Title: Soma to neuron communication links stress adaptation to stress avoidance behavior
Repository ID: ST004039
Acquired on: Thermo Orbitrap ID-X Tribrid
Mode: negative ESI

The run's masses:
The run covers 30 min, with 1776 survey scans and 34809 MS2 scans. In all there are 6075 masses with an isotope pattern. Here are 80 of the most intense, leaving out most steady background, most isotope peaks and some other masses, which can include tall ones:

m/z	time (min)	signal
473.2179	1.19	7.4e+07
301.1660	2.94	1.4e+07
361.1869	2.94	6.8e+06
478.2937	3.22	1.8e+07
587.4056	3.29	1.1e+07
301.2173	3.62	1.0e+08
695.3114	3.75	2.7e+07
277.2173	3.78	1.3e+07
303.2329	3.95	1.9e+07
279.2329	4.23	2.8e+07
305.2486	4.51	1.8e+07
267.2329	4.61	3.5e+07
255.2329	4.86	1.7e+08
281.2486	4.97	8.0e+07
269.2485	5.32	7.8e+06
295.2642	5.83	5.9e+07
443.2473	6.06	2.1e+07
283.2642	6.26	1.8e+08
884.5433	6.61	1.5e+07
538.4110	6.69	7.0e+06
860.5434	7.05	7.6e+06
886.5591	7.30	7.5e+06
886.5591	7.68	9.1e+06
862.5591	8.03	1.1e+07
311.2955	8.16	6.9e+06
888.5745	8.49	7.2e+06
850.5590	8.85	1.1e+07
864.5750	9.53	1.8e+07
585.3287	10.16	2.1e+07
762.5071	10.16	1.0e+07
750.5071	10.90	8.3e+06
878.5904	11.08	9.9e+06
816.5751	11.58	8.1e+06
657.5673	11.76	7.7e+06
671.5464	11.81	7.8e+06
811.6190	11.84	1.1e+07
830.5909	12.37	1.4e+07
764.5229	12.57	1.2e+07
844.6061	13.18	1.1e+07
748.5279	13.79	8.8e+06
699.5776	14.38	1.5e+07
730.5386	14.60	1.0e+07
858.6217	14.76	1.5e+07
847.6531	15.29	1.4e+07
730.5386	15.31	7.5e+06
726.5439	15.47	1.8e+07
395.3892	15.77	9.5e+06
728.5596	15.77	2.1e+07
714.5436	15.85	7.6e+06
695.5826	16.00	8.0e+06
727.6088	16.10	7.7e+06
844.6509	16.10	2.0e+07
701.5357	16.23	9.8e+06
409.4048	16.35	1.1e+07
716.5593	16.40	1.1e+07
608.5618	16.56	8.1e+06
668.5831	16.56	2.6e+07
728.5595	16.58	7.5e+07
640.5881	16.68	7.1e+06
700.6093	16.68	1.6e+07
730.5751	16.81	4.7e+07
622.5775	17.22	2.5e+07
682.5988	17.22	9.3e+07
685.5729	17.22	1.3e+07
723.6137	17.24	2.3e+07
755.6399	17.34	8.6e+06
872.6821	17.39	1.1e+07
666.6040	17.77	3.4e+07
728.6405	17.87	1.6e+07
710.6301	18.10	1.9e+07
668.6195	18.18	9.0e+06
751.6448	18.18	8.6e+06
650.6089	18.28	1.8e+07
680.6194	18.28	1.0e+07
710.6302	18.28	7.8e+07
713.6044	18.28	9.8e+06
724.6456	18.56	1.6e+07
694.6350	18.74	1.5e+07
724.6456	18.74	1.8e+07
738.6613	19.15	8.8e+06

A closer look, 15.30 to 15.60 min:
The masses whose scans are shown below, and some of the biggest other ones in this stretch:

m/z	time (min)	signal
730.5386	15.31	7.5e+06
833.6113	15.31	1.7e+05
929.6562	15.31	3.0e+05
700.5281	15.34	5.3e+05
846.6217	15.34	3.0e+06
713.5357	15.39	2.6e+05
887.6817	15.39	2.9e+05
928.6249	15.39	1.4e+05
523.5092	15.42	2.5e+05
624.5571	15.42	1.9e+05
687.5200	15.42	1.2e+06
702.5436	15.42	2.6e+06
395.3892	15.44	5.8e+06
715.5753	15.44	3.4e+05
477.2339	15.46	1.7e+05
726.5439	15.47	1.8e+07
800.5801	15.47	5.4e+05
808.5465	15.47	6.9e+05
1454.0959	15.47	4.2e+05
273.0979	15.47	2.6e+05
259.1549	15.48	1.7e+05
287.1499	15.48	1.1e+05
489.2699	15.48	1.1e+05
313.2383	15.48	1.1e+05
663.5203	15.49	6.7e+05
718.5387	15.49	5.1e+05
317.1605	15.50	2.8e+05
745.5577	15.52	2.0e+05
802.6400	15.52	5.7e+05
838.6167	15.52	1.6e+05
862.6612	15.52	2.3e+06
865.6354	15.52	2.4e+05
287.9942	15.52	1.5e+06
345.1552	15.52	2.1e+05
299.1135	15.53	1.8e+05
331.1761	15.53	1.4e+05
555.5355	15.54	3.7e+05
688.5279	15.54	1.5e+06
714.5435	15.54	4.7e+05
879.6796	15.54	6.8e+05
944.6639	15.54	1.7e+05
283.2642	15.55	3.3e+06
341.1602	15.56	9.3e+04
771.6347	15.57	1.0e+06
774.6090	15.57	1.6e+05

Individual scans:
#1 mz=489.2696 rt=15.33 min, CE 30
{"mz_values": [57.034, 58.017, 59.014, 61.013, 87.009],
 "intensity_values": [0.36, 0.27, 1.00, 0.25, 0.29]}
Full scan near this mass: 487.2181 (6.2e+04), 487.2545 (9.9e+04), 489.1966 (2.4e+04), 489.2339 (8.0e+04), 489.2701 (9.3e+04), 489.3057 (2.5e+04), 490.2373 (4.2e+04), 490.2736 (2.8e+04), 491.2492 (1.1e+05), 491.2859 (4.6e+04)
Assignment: Ion formula probably C24H41O10-. A better scan would help confirm this. Estimated probability 0.89. The spectrum may be mixed.
Peak assignments:
- 87.009 C3H3O3-
- 59.014 C2H3O2-
- 57.034 C3H5O-

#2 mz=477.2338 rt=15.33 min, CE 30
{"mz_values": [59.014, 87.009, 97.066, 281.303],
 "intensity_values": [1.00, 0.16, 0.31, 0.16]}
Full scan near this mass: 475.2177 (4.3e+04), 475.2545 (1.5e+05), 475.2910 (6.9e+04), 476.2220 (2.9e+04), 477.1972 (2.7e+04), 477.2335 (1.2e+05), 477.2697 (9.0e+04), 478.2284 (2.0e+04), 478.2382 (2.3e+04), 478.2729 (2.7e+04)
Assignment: Ion formula probably C22H37O11-. Estimated probability 0.57.
Peak assignments:
- 97.066 C6H9O-
- 87.009 C3H3O3-
- 59.014 C2H3O2-

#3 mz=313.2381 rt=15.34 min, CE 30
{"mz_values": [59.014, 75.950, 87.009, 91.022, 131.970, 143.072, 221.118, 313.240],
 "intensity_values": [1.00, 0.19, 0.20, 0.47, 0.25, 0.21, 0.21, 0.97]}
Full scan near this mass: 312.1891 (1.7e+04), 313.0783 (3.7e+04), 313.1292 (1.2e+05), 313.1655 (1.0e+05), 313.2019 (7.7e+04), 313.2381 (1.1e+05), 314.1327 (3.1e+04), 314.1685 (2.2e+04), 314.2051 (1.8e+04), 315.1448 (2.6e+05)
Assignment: Ion formula probably C18H33O4-. Estimated probability 0.57. The spectrum may be mixed.
Peak assignments:
- 313.240 precursor
- 143.072 C7H11O3- (loss of C11H22O)
- 87.009 C3H3O3-
- 59.014 C2H3O2-

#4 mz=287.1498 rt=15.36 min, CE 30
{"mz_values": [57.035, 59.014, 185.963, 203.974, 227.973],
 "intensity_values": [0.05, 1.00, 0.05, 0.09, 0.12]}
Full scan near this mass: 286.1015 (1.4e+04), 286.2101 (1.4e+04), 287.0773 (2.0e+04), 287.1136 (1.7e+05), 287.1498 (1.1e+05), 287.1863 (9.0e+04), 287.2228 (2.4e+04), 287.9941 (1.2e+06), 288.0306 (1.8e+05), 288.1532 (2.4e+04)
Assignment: Ion formula probably C14H23O6-. Estimated probability 0.57. The spectrum may be mixed.
Peak assignments:
- 59.014 C2H3O2-
- 57.035 C3H5O-

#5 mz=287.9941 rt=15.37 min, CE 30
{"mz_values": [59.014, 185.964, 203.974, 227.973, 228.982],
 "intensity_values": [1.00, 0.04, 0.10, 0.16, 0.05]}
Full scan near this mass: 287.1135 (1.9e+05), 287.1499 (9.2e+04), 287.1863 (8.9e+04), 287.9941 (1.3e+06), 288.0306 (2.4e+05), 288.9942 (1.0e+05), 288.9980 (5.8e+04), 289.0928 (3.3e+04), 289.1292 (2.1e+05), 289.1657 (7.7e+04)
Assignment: Mass differences fit C2H4O2 to 227.973. Formula candidates: C8H8N3O5P2- 0.56. Top candidate: [M-H]- of C8H9N3O5P2. If C8H8N3O5P2-: fragments: 227.973 C6H4N3O3P2-, 203.974 C4H4N3O3P2-, 59.014 C2H3O2-. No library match.

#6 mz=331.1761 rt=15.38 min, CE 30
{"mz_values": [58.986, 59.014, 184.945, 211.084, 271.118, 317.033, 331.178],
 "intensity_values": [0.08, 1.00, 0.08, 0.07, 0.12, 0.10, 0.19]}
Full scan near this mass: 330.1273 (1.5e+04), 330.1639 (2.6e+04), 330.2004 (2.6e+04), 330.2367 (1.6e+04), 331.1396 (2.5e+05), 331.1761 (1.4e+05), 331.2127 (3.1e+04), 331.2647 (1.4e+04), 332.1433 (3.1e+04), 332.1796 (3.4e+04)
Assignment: The ion is C16H27O7-. A better scan would help confirm this. Estimated probability 0.96. The spectrum may be mixed.
Peak assignments:
- 331.178 precursor
- 271.118 C13H19O6- (loss of C3H8O)
- 59.014 C2H3O2-

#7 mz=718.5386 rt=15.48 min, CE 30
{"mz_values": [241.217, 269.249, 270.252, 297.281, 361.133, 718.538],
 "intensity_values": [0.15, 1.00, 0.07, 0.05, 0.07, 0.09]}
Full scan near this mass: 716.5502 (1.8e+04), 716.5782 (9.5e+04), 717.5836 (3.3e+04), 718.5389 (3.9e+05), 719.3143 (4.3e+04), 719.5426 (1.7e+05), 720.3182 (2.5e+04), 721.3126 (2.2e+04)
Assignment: [M-H]- of PE 17:0_17:0, C39H78NO8P (rule-based lipid annotation). The spectrum gives chain length, not branching or attachment site.
Peak assignments:
- 718.538 precursor
- 269.249 C17H33O2-
- 241.217 C15H29O2-

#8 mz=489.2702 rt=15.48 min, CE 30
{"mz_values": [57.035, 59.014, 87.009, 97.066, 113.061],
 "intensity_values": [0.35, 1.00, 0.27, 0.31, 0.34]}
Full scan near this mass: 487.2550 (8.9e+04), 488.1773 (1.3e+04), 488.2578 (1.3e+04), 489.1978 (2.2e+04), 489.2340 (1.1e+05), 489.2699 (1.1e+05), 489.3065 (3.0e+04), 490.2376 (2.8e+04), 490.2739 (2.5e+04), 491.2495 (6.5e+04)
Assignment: The ion is C24H41O10-. Estimated probability 0.91.
Peak assignments:
- 113.061 C6H9O2-
- 97.066 C6H9O-
- 87.009 C3H3O3-
- 59.014 C2H3O2-
- 57.035 C3H5O-

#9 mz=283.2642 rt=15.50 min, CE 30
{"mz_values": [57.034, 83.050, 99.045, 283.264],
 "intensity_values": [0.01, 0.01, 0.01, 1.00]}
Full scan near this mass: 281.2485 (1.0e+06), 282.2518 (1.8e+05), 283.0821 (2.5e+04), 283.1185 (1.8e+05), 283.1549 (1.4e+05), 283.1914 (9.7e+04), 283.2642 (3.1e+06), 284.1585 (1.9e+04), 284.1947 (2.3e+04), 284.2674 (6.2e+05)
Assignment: The ion is C18H35O2-. Possibly formed in the source. Estimated probability 0.96.
Peak assignments:
- 283.264 precursor
- 99.045 C5H7O2- (loss of C13H28)
- 83.050 C5H7O-
- 57.034 C3H5O-

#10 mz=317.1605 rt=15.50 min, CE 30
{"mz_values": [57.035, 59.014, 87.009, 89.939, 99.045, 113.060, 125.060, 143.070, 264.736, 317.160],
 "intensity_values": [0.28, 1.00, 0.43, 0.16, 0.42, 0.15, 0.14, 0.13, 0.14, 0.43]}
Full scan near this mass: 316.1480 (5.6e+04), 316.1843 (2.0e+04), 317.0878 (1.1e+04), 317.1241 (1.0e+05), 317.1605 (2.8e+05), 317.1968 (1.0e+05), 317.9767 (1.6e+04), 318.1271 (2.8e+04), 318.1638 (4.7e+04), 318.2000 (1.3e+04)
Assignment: The ion is C15H25O7-. Estimated probability 0.92.
Peak assignments:
- 317.160 precursor
- 125.060 C7H9O2- (loss of C8H16O5)
- 113.060 C6H9O2-
- 99.045 C5H7O2-
- 87.009 C3H3O3-
- 59.014 C2H3O2-
- 57.035 C3H5O-

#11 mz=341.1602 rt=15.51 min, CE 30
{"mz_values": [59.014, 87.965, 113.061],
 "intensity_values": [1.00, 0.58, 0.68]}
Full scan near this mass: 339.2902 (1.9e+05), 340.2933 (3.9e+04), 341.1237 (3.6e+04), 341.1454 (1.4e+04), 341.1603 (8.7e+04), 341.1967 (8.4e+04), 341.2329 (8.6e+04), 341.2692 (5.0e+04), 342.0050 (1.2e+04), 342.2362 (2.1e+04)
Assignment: The ion is C17H25O7-. Estimated probability 0.92.
Peak assignments:
- 113.061 C6H9O2-
- 59.014 C2H3O2-

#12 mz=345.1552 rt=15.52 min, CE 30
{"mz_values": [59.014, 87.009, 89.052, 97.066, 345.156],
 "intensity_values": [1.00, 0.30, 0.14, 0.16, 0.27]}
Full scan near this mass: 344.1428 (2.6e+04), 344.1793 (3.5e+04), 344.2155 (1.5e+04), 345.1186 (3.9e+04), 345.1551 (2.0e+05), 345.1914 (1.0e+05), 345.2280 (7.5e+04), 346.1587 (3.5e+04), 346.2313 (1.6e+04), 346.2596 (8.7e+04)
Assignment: The ion is C16H25O8-. Estimated probability 0.98.
Peak assignments:
- 345.156 precursor
- 97.066 C6H9O-
- 87.009 C3H3O3-
- 59.014 C2H3O2-

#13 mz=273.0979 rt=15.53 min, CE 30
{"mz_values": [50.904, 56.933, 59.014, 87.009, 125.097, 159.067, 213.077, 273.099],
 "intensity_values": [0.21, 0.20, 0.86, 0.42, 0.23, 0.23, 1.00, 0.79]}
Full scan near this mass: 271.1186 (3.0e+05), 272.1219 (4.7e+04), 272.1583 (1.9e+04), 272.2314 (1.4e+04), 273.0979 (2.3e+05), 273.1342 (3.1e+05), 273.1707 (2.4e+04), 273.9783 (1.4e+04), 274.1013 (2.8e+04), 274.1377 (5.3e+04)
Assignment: The ion is C12H17O7-. Estimated probability 0.99.
Peak assignments:
- 273.099 precursor
- 213.077 C10H13O5- (loss of C2H4O2)
- 159.067 C7H11O4- (loss of C5H6O3)
- 125.097 C8H13O- (loss of C4H4O6)
- 87.009 C3H3O3- (loss of C9H14O4)
- 59.014 C2H3O2-

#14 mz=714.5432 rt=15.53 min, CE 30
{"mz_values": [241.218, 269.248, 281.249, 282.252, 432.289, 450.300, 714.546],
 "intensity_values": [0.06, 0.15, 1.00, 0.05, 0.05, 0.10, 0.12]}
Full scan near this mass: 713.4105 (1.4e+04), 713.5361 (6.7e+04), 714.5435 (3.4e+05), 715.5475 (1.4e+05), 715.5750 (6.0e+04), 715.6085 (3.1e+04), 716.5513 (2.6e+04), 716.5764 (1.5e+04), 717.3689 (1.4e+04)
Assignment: C40H77NO7P-; most likely C40H78NO7P as [M-H]-. No structure assigned. Estimated probability 0.99. Likely class: Glycerophospholipids.
Peak assignments:
- 714.546 precursor
- 450.300 C22H45NO6P-
- 432.289 C22H43NO5P-
- 281.249 C18H33O2-
- 269.248 C17H33O2-
- 241.218 C15H29O2-

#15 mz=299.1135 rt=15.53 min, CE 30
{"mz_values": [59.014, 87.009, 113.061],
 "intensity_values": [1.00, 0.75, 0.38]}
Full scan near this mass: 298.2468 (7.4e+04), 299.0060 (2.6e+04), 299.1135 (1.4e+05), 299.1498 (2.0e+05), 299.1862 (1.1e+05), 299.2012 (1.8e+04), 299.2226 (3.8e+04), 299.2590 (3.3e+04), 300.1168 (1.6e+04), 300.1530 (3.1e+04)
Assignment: The ion is C14H19O7-. Estimated probability 0.91.
Peak assignments:
- 113.061 C6H9O2- (loss of C8H10O5)
- 87.009 C3H3O3-
- 59.014 C2H3O2-

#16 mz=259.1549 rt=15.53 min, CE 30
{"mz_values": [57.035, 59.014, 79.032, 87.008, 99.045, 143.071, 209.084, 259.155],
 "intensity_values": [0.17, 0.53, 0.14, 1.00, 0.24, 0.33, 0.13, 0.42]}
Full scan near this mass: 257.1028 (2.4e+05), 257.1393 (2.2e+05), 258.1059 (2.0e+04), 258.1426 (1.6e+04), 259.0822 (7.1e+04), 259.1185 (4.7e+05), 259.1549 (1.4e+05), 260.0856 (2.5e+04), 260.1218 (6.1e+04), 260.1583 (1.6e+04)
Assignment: The ion is C13H23O5-. Estimated probability 1.00.
Peak assignments:
- 259.155 precursor
- 143.071 C7H11O3- (loss of C6H12O2)
- 99.045 C5H7O2- (loss of C8H16O3)
- 87.008 C3H3O3- (loss of C10H20O2)
- 59.014 C2H3O2-
- 57.035 C3H5O-

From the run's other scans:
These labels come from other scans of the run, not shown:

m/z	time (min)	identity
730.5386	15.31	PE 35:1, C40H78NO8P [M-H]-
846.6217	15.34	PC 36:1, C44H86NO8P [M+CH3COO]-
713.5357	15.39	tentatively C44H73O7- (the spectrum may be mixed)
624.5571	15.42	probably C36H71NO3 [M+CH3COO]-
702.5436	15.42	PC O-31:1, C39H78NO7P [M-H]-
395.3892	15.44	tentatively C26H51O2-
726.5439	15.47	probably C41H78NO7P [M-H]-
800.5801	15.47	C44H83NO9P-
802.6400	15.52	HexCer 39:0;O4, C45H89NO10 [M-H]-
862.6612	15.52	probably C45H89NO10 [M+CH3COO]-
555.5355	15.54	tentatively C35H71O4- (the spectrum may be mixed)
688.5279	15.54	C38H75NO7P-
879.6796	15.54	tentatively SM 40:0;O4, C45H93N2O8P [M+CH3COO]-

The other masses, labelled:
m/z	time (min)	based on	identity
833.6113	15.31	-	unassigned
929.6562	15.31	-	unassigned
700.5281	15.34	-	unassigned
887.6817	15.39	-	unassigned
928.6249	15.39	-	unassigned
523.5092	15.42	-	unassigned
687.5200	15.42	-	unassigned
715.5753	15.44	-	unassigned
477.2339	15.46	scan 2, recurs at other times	tentatively C22H37O11- (perhaps background, or a peak's tail)
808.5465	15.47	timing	probably [M-H+CH3COONa]- of the molecule that gives 726.5439 (C41H78NO7P)
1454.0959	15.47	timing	probably [2M-H]- of the molecule that gives 726.5439 (C41H78NO7P)
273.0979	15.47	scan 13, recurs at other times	C12H17O7- (perhaps background, or a peak's tail)
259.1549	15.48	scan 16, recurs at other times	C13H23O5- (perhaps background, or a peak's tail)
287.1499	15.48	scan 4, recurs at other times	tentatively C14H23O6- (the spectrum may be mixed) (perhaps background, or a peak's tail)
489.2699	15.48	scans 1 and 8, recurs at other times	tentatively C24H41O10- (the spectrum may be mixed) (perhaps background, or a peak's tail)
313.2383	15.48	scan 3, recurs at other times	tentatively C18H33O4- (the spectrum may be mixed) (perhaps background, or a peak's tail)
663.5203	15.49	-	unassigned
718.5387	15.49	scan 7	PE 17:0_17:0, C39H78NO8P [M-H]-
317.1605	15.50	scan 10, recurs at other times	C15H25O7- (perhaps background, or a peak's tail)
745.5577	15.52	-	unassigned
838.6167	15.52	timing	probably [M+Cl]- of the molecule that gives 802.6400 (HexCer 39:0;O4)
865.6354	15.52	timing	probably [M+NO3]- of the molecule that gives 802.6400 (HexCer 39:0;O4)
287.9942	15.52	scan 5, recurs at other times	unassigned (perhaps background, or a peak's tail)
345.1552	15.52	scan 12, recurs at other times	C16H25O8- (perhaps background, or a peak's tail)
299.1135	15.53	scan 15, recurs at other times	C14H19O7- (perhaps background, or a peak's tail)
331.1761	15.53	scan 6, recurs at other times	probably C16H27O7- (the spectrum may be mixed) (perhaps background, or a peak's tail)
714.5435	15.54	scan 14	probably C40H78NO7P [M-H]-
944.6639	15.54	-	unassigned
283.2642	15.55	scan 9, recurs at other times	C18H35O2- (perhaps background, or a peak's tail)
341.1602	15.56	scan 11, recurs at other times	C17H25O7- (perhaps background, or a peak's tail)
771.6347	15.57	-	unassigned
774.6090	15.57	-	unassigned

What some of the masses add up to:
- At 15.47 min, 3 masses probably come from one molecule, C41H78NO7P: 726.5439 [M-H]-, 808.5465 [M-H+CH3COONa]- and 1454.0959 [2M-H]-.
- At 15.52 min, 3 masses probably come from one molecule, HexCer 39:0;O4 (C45H89NO10): 802.6400 [M-H]-, 838.6167 [M+Cl]- and 865.6354 [M+NO3]-.